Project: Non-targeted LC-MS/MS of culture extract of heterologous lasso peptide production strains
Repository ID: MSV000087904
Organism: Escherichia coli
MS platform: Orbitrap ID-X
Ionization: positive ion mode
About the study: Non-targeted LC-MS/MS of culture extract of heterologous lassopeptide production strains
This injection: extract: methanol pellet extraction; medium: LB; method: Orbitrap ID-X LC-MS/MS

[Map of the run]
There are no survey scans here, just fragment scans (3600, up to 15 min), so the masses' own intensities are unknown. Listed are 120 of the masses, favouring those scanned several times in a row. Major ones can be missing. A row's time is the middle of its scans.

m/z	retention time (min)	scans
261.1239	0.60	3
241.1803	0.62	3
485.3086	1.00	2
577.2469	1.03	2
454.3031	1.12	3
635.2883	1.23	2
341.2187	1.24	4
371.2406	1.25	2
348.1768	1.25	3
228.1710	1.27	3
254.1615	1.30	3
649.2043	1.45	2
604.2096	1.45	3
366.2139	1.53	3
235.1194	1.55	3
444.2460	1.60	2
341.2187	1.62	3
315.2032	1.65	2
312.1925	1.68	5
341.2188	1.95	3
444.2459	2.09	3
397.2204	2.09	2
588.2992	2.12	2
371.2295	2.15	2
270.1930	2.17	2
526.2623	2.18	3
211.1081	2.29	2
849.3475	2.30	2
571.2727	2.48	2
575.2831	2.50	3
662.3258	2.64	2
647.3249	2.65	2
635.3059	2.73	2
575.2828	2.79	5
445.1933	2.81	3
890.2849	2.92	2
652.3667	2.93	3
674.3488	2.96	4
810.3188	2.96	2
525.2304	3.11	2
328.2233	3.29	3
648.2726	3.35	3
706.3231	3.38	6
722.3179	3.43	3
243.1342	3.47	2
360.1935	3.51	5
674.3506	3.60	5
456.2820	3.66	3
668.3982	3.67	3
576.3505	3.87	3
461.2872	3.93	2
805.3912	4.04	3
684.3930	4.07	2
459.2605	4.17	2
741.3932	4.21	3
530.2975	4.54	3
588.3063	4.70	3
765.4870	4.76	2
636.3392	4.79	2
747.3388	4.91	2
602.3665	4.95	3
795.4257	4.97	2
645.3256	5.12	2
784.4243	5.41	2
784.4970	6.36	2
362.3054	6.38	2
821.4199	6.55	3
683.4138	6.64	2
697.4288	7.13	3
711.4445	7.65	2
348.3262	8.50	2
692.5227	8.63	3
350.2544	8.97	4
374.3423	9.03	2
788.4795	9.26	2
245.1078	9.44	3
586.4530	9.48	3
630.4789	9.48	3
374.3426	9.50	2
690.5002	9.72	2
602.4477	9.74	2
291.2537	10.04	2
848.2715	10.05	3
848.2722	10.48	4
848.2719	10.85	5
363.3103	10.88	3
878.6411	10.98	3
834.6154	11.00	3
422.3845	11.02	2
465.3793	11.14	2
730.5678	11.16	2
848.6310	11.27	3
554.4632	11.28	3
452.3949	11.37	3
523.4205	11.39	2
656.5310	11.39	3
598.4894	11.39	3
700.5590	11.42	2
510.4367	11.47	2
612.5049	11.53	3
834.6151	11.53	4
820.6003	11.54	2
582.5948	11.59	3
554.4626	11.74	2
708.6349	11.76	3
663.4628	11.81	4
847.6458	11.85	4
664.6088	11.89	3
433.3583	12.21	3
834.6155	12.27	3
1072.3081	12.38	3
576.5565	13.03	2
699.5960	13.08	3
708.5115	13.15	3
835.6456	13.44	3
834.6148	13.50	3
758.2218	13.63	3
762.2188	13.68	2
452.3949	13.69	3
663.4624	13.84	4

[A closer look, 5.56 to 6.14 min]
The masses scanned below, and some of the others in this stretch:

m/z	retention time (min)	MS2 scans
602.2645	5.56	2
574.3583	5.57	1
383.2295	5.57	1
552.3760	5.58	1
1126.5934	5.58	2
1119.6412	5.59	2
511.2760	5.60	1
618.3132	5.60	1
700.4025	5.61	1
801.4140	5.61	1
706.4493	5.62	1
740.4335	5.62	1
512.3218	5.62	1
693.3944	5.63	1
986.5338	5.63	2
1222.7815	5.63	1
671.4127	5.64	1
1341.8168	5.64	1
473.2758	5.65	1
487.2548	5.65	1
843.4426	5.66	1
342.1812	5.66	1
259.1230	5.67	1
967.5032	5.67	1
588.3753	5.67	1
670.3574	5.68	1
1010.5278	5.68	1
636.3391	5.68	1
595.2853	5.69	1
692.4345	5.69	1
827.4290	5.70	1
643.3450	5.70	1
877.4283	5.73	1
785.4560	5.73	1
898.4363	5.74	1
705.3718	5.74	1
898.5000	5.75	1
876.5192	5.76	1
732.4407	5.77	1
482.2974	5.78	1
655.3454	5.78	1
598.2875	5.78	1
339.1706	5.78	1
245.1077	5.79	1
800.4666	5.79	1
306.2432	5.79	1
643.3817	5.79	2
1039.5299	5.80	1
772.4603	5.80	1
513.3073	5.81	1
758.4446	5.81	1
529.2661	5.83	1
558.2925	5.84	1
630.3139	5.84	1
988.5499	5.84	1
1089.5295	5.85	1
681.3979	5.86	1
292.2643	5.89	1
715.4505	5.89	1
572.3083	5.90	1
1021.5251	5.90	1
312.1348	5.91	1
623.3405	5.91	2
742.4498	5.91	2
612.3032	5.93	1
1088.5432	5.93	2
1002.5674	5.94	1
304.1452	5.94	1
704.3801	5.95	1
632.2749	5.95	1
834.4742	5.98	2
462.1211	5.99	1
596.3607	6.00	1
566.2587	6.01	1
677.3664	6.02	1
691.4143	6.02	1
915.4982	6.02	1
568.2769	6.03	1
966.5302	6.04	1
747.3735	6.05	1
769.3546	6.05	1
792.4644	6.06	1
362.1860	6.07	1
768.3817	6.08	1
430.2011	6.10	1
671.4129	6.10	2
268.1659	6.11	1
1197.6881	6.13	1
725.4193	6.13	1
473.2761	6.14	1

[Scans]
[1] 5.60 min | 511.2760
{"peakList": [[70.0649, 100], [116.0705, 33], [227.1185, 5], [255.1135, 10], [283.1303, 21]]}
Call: By mass alone: 116.0705 C5H10NO2+, 70.0649 C4H8N+. No confident formula. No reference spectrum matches.

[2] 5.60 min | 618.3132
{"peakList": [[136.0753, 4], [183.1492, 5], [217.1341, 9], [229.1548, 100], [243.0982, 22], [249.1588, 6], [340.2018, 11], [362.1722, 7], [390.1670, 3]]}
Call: C30H44N5O9+; most likely C30H43N5O9 as [M+H]+. No structure assigned.
Fragment ions:
  340.2018 C20H26N3O2+
  249.1588 C14H21N2O2+
  243.0982 C10H15N2O5+
  229.1548 C11H21N2O3+
  217.1341 C13H17N2O+
  183.1492 C10H19N2O+

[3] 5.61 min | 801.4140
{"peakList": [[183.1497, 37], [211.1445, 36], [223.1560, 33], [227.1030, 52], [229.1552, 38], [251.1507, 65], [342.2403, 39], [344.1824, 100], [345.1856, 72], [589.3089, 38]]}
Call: C38H57N8O11+; most likely C38H56N8O11 as [M+H]+. No structure assigned. This scan alone may not settle the call.
Fragment ions:
  342.2403 C18H28N7+
  251.1507 C12H19N4O2+
  229.1552 C11H21N2O3+
  223.1560 C11H19N4O+
  211.1445 C11H19N2O2+
  183.1497 C10H19N2O+

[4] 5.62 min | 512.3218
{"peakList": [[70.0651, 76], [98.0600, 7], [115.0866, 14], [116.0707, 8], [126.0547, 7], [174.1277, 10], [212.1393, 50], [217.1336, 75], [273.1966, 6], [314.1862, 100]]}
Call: By mass alone: 174.1277 C12H16N+, 126.0547 C6H8NO2+, 116.0707 C5H10NO2+, 115.0866 C5H11N2O+, 98.0600 C5H8NO+, 70.0651 C4H8N+. No confident formula. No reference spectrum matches.

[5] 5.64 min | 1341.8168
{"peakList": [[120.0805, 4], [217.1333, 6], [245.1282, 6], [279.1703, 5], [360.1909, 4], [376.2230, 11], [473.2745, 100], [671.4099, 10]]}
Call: Ion formula probably C70H109N12O14+.
Fragment ions:
  360.1909 C19H26N3O4+
  279.1703 C15H23N2O3+
  245.1282 C14H17N2O2+
  217.1333 C13H17N2O+

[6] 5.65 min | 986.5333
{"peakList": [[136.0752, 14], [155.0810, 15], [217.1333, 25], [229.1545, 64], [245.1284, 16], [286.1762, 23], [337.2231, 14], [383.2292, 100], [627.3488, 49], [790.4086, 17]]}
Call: C51H72N9O11+; most likely C51H71N9O11 as [M+H]+. No structure assigned. Class: Carboxylic acids and derivatives. This scan alone may not settle the call.
Fragment ions:
  245.1284 C14H17N2O2+
  229.1545 C11H21N2O3+
  217.1333 C13H17N2O+
  155.0810 C7H11N2O2+
  136.0752 C8H10NO+

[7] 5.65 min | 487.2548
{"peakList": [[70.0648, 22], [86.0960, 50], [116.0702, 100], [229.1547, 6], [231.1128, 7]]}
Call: Ion formula probably C25H35N4O6+.
Fragment ions:
  231.1128 C13H15N2O2+
  229.1547 C11H21N2O3+
  116.0702 C5H10NO2+
  86.0960 C5H12N+
  70.0648 C4H8N+
Ranked candidates for C25H34N4O6 [M+H]+:
  CC(C)CC(NC(=O)C(Cc1ccccc1)NC(=O)C1CCC(=O)N1)C(=O)N1CCCC1C(=O)O (in silico): 0.14
  none of these: 0.86

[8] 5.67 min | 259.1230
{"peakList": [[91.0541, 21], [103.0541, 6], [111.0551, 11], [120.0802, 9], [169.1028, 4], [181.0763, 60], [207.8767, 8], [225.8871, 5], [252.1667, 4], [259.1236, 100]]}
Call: C18H15N2+; most likely C18H14N2 as [M+H]+. No structure assigned.
Fragment ions:
  259.1236 C18H15N2+ (precursor)
  181.0763 C12H9N2+
  120.0802 C8H10N+
  103.0541 C8H7+
  91.0541 C7H7+
Ranked candidates for C18H14N2 [M+H]+:
  2-benzyl-1H-benzo[f]benzimidazole, c1ccc(Cc2nc3cc4ccccc4cc3[nH]2)cc1: 0.14
  Marinoquinoline C, c1ccc(Cc2nc3ccccc3c3cc[nH]c23)cc1: 0.08
  4-benzylpyrrolo[1,2-a]quinoxaline, c1ccc(Cc2nc3ccccc3n3cccc23)cc1: 0.05
  none of these: 0.73

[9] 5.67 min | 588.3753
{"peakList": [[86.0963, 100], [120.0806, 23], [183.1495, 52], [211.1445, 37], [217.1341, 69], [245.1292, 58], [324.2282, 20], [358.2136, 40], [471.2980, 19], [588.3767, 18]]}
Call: [M+H]+ of C31H49N5O6; a weak lead is CCC(C)C(NC(=O)C1CCCN1C(=O)C(N)Cc1ccccc1)C(=O)NC(CC(C)C)C(=O)NC(C(=O)O)C(C)C or something close to it. Class: Polypeptides.
Fragment ions:
  588.3767 C31H50N5O6+ (precursor)
  324.2282 C17H30N3O3+
  245.1292 C14H17N2O2+
  217.1341 C13H17N2O+
  211.1445 C11H19N2O2+
  183.1495 C10H19N2O+
  120.0806 C8H10N+
  86.0963 C5H12N+

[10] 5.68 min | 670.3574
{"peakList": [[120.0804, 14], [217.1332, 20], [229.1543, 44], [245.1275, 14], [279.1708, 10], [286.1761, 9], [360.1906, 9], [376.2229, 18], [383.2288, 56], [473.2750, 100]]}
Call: Ion formula probably C33H48N7O8+.
Fragment ions:
  473.2750 C25H37N4O5+
  383.2288 C18H31N4O5+
  286.1761 C13H24N3O4+
  279.1708 C15H23N2O3+
  245.1275 C14H17N2O2+
  229.1543 C11H21N2O3+
  217.1332 C13H17N2O+
  120.0804 C8H10N+

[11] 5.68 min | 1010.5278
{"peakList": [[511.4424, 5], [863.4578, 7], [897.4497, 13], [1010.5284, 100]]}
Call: Ion formula probably C51H73N9NaO11+. Another ion of the same compound would help confirm this.

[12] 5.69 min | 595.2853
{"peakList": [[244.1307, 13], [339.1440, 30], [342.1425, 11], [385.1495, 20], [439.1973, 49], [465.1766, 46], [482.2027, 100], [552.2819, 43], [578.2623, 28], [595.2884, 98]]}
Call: C28H40N6NaO7+; most likely C28H40N6O7 as [M+Na]+. No structure assigned. Another ion of the same compound would help confirm this.
Fragment ions:
  595.2884 C28H40N6NaO7+ (precursor)
  342.1425 C16H21N3NaO4+
  244.1307 C13H19NNaO2+

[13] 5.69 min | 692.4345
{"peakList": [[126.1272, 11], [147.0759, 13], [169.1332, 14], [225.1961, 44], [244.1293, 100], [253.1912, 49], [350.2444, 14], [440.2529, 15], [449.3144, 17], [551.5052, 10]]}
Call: By mass alone: 147.0759 C5H11N2O3+, 126.1272 C8H16N+. No confident formula. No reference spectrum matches.

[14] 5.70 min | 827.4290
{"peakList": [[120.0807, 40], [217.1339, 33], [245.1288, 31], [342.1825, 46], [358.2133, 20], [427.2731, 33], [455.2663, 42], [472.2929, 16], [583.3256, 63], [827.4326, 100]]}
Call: C40H59N8O11+; most likely C40H58N8O11 as [M+H]+. No structure assigned.
Fragment ions:
  827.4326 C40H59N8O11+ (precursor)
  358.2133 C20H28N3O3+
  245.1288 C14H17N2O2+
  217.1339 C13H17N2O+
  120.0807 C8H10N+

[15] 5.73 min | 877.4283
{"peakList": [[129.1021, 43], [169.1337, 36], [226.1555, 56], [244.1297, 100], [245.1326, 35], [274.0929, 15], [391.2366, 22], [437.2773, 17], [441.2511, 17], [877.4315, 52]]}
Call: By mass alone: 169.1337 C9H17N2O+, 129.1021 C6H13N2O+. No confident formula. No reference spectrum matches.

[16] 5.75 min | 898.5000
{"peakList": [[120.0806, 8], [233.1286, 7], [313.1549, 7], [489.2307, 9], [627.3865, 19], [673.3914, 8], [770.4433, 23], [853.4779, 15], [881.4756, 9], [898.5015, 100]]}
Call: Precursor loses CH3NO to 853.4779. By mass alone: 120.0806 C8H10N+. No confident formula. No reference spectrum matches.

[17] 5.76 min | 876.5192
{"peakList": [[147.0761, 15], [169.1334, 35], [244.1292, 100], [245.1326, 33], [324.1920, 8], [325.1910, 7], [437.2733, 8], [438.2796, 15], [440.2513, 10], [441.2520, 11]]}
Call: By mass alone: 169.1334 C9H17N2O+, 147.0761 C5H11N2O3+. No confident formula. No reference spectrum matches.

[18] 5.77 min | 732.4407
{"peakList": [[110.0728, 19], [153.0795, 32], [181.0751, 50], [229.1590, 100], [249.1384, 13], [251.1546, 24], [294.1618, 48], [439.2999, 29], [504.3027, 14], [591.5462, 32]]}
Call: Ion formula probably C35H58N9O8+.
Fragment ions:
  294.1618 C20H22O2+•
  251.1546 C17H19N2+
  249.1384 C17H17N2+
  229.1590 C16H21O+
  181.0751 C12H9N2+

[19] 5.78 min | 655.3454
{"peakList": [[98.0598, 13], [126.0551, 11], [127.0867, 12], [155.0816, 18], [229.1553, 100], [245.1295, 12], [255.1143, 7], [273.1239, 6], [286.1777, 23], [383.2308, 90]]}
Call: Ion formula probably C32H51N2O12+. Another ion of the same compound would help confirm this.
Fragment ions:
  383.2308 C20H33NO6+•
  273.1239 C15H17N2O3+
  245.1295 C14H17N2O2+
  229.1553 C11H21N2O3+
  155.0816 C7H11N2O2+
  127.0867 C6H11N2O+
  126.0551 C6H8NO2+
  98.0598 C5H8NO+

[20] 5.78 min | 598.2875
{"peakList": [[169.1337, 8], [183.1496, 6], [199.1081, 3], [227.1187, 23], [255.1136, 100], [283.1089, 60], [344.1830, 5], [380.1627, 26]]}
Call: C30H40N5O8+; most likely C30H39N5O8 as [M+H]+. No structure assigned.
Fragment ions:
  380.1627 C23H24O5+•
  283.1089 C16H15N2O3+
  255.1136 C15H15N2O2+
  227.1187 C14H15N2O+
  183.1496 C10H19N2O+
  169.1337 C9H17N2O+

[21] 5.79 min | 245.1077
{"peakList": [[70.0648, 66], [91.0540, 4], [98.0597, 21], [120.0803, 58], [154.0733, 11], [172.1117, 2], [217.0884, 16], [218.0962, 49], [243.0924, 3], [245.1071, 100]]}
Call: C17H13N2+; most likely C17H12N2 as [M+H]+. No structure assigned.

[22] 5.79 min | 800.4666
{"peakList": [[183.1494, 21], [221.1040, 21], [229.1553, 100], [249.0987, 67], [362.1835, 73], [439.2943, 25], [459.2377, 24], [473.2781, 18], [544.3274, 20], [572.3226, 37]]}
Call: C39H62N9O9+; most likely C39H61N9O9 as [M+H]+. No structure assigned.
Fragment ions:
  572.3226 C32H46NO8+
  249.0987 C11H13N4O3+
  229.1553 C11H21N2O3+
  221.1040 C10H13N4O2+
  183.1494 C10H19N2O+

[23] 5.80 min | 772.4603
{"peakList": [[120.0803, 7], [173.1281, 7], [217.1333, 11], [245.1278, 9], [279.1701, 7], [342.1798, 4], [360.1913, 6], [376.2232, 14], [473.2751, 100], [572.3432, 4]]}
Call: C39H62N7O9+; most likely C39H61N7O9 as [M+H]+. No structure assigned. Class: Polypeptides.
Fragment ions:
  572.3432 C30H46N5O6+
  360.1913 C19H26N3O4+
  279.1701 C15H23N2O3+
  245.1278 C14H17N2O2+
  217.1333 C13H17N2O+
  173.1281 C8H17N2O2+
  120.0803 C8H10N+

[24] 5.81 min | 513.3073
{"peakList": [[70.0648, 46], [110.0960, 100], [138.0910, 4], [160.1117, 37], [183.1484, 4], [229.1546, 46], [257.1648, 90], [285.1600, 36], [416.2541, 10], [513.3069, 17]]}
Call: C28H41N4O5+; most likely C28H40N4O5 as [M+H]+. No structure assigned.
Fragment ions:
  513.3069 C28H41N4O5+ (precursor)
  416.2541 C23H34N3O4+
  285.1600 C17H21N2O2+
  257.1648 C16H21N2O+
  229.1546 C11H21N2O3+
  183.1484 C10H19N2O+
  160.1117 C11H14N+
  138.0910 C8H12NO+
  110.0960 C7H12N+
  70.0648 C4H8N+

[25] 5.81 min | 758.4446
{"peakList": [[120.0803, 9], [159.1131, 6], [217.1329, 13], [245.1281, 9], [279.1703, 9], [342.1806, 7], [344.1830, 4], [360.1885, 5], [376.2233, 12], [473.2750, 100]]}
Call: By mass alone: 159.1131 C7H15N2O2+, 120.0803 C8H10N+. No confident formula. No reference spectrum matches.

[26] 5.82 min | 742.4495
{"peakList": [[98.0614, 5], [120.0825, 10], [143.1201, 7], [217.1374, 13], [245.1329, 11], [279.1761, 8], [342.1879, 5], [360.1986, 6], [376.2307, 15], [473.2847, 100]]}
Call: C38H60N7O8+; most likely C38H59N7O8 as [M+H]+. No structure assigned. This scan alone may not settle the call.
Fragment ions:
  376.2307 C14H30N7O5+
  360.1986 C13H26N7O5+
  245.1329 C19H17+
Ranked candidates for C38H59N7O8 [M+H]+:
  CCC(C)C(NC(=O)C1CCCN1C(=O)C(Cc1ccccc1)NC(=O)C1CCCN1C(=O)CN)C(=O)NC(CC(C)C)C(=O)NC(C(=O)O)C(C)C: 0.14
  CCC(C)C(NC(=O)C(NC(=O)C1CCCN1C(=O)C(Cc1ccccc1)NC(=O)C1CCCN1C(=O)CN)C(C)CC)C(=O)NC(C(=O)O)C(C)C: 0.14
  none of these: 0.72

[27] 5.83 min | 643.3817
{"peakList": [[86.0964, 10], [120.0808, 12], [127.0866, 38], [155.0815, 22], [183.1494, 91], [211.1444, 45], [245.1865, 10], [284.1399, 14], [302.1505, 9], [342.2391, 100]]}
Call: [M+H]+ of C33H50N6O7; a weak lead is CCC(C)C(NC(=O)C1CCCN1C(=O)C(Cc1ccccc1)NC(=O)C1CCCN1C(=O)CN)C(=O)NC(CC(C)C)C(=O)O or something close to it. Class: Polypeptides.
Fragment ions:
  342.2391 C17H32N3O4+
  302.1505 C16H20N3O3+
  284.1399 C16H18N3O2+
  245.1865 C12H25N2O3+
  211.1444 C11H19N2O2+
  183.1494 C10H19N2O+
  155.0815 C7H11N2O2+
  127.0866 C6H11N2O+
  120.0808 C8H10N+
  86.0964 C5H12N+
Ranked candidates for C33H50N6O7 [M+H]+:
  CCC(C)C(NC(=O)C1CCCN1C(=O)C(Cc1ccccc1)NC(=O)C1CCCN1C(=O)CN)C(=O)NC(CC(C)C)C(=O)O: 0.18
  CCC(C)C(NC(=O)C(NC(=O)C1CCCN1C(=O)C(Cc1ccccc1)NC(=O)C1CCCN1C(=O)CN)C(C)CC)C(=O)O: 0.10
  CC(C)CC(NC(=O)C(CC(C)C)NC(=O)C1CCCN1C(=O)C(Cc1ccccc1)NC(=O)C1CCCN1C(=O)CN)C(=O)O (in silico): 0.03
  none of these: 0.69

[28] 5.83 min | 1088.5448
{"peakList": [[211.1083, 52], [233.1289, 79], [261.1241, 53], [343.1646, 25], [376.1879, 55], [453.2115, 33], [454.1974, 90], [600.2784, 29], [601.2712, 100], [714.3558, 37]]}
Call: No confident formula. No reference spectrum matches.

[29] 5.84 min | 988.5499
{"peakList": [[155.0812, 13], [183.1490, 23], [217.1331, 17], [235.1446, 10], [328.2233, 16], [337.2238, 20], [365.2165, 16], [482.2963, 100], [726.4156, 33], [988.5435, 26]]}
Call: C51H74N9O11+; most likely C51H73N9O11 as [M+H]+. No structure assigned.
Fragment ions:
  988.5435 C51H74N9O11+ (precursor)
  365.2165 C17H33O8+
  337.2238 C17H29N4O3+
  235.1446 C13H19N2O2+
  217.1331 C13H17N2O+
  183.1490 C10H19N2O+
  155.0812 C7H11N2O2+

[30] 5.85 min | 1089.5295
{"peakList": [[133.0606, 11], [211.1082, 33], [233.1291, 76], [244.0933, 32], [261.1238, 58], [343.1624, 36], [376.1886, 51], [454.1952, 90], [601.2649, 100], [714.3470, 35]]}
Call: No confident formula. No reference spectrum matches.

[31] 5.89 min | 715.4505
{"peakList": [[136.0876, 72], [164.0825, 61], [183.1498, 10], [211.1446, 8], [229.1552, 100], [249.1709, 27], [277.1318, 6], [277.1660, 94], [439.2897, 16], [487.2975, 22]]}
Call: No confident formula. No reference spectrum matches.

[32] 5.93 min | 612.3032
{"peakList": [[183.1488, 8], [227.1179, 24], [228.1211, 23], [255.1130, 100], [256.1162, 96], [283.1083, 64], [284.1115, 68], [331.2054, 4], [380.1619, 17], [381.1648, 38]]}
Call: Ion formula probably C31H42N5O8+.
Fragment ions:
  381.1648 C18H25N2O7+
  331.2054 C24H27O+
  283.1083 C16H15N2O3+
  255.1130 C15H15N2O2+
  228.1211 C9H16N4O3+•
  227.1179 C14H15N2O+
  183.1488 C10H19N2O+

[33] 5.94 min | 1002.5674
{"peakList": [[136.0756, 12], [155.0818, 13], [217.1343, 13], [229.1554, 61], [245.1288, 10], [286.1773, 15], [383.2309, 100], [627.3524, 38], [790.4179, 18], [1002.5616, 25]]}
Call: C52H76N9O11+; most likely C52H75N9O11 as [M+H]+. No structure assigned.
Fragment ions:
  1002.5616 C52H76N9O11+ (precursor)
  790.4179 C45H60NO11+
  383.2309 C19H27N8O+
  245.1288 C14H17N2O2+
  229.1554 C11H21N2O3+
  217.1343 C13H17N2O+
  155.0818 C7H11N2O2+
  136.0756 C8H10NO+

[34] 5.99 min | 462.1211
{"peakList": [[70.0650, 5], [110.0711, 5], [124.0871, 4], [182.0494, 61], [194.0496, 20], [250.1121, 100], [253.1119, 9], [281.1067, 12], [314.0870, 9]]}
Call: Likely 2-methylthio-N(6)-dimethylallyladenine 5'-monophosphate, CSc1nc(NCC=C(C)C)c2ncn(C3OC(COP(=O)(O)O)C(O)C3O)c2n1 (C16H24N5O7PS, [M+H]+). Class: Purine nucleotides.
Fragment ions:
  281.1067 C12H17N4O2S+
  253.1119 C11H17N4OS+
  250.1121 C11H16N5S+
  194.0496 C7H8N5S+
  182.0494 C6H8N5S+
  110.0711 C5H8N3+
  70.0650 C4H8N+
Ranked candidates for C16H24N5O7PS [M+H]+:
  2-methylthio-N(6)-dimethylallyladenine 5'-monophosphate, CSc1nc(NCC=C(C)C)c2ncn(C3OC(COP(=O)(O)O)C(O)C3O)c2n1: 0.74
  none of these: 0.26

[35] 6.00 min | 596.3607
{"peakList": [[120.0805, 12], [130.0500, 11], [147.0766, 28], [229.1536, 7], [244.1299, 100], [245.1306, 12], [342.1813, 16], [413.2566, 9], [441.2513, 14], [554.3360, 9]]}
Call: By mass alone: 147.0766 C5H11N2O3+, 130.0500 C5H8NO3+, 120.0805 C8H10N+. No confident formula. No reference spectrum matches.

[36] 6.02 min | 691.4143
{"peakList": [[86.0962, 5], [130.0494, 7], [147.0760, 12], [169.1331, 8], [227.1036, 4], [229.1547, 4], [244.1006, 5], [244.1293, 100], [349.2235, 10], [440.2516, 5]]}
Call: By mass alone: 147.0760 C5H11N2O3+, 130.0494 C5H8NO3+, 86.0962 C5H12N+. No confident formula. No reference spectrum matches.

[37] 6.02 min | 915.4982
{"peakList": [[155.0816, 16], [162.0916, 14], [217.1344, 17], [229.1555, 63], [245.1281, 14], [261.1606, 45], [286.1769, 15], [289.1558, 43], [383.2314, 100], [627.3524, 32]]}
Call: C48H67N8O10+; most likely C48H66N8O10 as [M+H]+. No structure assigned.
Fragment ions:
  289.1558 C16H21N2O3+
  261.1606 C15H21N2O2+
  245.1281 C14H17N2O2+
  229.1555 C11H21N2O3+
  217.1344 C13H17N2O+
  162.0916 C10H12NO+
  155.0816 C7H11N2O2+

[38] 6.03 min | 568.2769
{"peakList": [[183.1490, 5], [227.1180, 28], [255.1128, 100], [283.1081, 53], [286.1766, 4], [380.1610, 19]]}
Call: No confident formula. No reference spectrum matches.

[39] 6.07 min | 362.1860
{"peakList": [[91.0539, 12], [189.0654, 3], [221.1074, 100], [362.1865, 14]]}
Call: Ion formula probably C22H24N3O2+.
Fragment ions:
  362.1865 C22H24N3O2+ (precursor)
  221.1074 C15H13N2+
  91.0539 C7H7+

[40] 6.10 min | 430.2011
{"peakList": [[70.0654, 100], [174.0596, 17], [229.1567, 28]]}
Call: C19H32N3O6S+; most likely C19H31N3O6S as [M+H]+. No structure assigned.
Fragment ions:
  229.1567 C14H19N3+•
  70.0654 C4H8N+

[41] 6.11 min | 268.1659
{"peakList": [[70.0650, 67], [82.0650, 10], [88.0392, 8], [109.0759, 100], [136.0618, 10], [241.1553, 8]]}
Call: C13H22N3O3+; most likely C13H21N3O3 as [M+H]+. No structure assigned.
Fragment ions:
  241.1553 C12H21N2O3+
  109.0759 C6H9N2+
  88.0392 C3H6NO2+
  82.0650 C5H8N+
  70.0650 C4H8N+
Ranked candidates for C13H21N3O3 [M+H]+:
  CC(C)CC(NC(=O)C1CCCN1CC#N)C(=O)O (in silico): 0.13
  none of these: 0.87

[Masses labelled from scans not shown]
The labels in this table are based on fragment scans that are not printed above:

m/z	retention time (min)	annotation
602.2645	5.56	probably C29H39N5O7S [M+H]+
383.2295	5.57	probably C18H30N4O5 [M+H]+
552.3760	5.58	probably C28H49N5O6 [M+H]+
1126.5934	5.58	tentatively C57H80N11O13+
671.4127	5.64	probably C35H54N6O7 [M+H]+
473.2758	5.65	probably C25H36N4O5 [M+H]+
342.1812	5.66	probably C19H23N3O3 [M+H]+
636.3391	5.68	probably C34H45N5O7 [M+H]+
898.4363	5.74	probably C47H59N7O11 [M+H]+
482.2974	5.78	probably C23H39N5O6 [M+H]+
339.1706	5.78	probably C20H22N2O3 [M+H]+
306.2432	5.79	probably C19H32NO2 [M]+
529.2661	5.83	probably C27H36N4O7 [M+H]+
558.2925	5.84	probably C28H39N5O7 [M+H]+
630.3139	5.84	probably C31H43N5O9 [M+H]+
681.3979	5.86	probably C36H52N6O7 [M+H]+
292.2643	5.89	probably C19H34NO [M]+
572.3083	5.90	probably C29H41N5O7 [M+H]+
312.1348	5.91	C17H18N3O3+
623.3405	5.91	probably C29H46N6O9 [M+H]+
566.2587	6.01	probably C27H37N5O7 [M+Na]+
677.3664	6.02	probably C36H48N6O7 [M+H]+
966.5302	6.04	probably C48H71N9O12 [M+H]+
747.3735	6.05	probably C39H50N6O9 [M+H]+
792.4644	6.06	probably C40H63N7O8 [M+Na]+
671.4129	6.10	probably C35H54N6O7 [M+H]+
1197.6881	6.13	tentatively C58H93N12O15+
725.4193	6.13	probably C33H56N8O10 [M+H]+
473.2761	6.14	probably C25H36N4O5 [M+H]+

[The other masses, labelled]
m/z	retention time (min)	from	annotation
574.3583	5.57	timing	probably [M+Na]+ of the molecule that gives 552.3760 (C28H49N5O6)
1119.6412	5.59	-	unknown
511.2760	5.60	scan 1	unknown
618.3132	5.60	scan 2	probably C30H43N5O9 [M+H]+
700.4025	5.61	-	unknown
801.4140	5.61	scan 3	probably C38H56N8O11 [M+H]+
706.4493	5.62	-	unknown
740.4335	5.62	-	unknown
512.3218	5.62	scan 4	unknown
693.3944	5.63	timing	probably [M+Na]+ of the molecule that gives 671.4127 (C35H54N6O7)
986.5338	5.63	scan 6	probably C51H71N9O11 [M+H]+
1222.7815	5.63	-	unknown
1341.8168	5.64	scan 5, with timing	probably [2M+H]+ of the molecule that gives 671.4127 (C35H54N6O7)
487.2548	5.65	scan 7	tentatively C25H35N4O6+
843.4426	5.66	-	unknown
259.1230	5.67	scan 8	probably C18H14N2 [M+H]+
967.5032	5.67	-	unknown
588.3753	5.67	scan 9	tentatively CCC(C)C(NC(=O)C1CCCN1C(=O)C(N)Cc1ccccc1)C(=O)NC(CC(C)C)C(=O)NC(C(=O)O)C(C)C or an isomer, C31H49N5O6 [M+H]+
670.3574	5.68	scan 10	tentatively C33H48N7O8+
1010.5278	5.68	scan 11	tentatively C51H73N9NaO11+
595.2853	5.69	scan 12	probably C28H40N6O7 [M+Na]+
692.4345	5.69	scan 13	unknown
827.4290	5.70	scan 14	probably C40H58N8O11 [M+H]+
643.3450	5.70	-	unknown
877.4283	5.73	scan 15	unknown
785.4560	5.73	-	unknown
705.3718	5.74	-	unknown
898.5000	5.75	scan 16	unknown
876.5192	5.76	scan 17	unknown
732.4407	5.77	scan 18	tentatively C35H58N9O8+
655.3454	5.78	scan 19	tentatively C32H51N2O12+
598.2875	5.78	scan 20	probably C30H39N5O8 [M+H]+
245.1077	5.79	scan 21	probably C17H12N2 [M+H]+
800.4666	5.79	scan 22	probably C39H61N9O9 [M+H]+
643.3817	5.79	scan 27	tentatively CCC(C)C(NC(=O)C1CCCN1C(=O)C(Cc1ccccc1)NC(=O)C1CCCN1C(=O)CN)C(=O)NC(CC(C)C)C(=O)O or an isomer, C33H50N6O7 [M+H]+
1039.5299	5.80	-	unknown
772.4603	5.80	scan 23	probably C39H61N7O9 [M+H]+
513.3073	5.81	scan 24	probably C28H40N4O5 [M+H]+
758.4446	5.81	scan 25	unknown
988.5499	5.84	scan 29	probably C51H73N9O11 [M+H]+
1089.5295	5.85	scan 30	unknown
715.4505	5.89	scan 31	unknown
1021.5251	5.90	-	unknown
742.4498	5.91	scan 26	probably C38H59N7O8 [M+H]+
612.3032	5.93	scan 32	tentatively C31H42N5O8+
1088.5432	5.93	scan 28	unknown
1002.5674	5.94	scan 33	probably C52H75N9O11 [M+H]+
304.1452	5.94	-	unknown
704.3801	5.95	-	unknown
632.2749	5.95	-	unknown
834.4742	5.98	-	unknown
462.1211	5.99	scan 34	likely 2-methylthio-N(6)-dimethylallyladenine 5'-monophosphate, C16H24N5O7PS [M+H]+
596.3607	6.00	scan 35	unknown
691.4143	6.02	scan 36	unknown
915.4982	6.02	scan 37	probably C48H66N8O10 [M+H]+
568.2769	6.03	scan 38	unknown
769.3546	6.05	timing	probably [M+Na]+ of the molecule that gives 747.3735 (C39H50N6O9)
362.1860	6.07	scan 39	tentatively C22H24N3O2+
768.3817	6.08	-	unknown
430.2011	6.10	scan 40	probably C19H31N3O6S [M+H]+
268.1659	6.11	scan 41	probably C13H21N3O3 [M+H]+

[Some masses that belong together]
- At 5.58 min, 2 masses probably come from one molecule, C28H49N5O6: 552.3760 [M+H]+ and 574.3583 [M+Na]+.
- At 5.64 min, 3 masses probably come from one molecule, C35H54N6O7: 671.4127 [M+H]+, 693.3944 [M+Na]+ and 1341.8168 [2M+H]+.
- At 6.05 min, 2 masses probably come from one molecule, C39H50N6O9: 747.3735 [M+H]+ and 769.3546 [M+Na]+.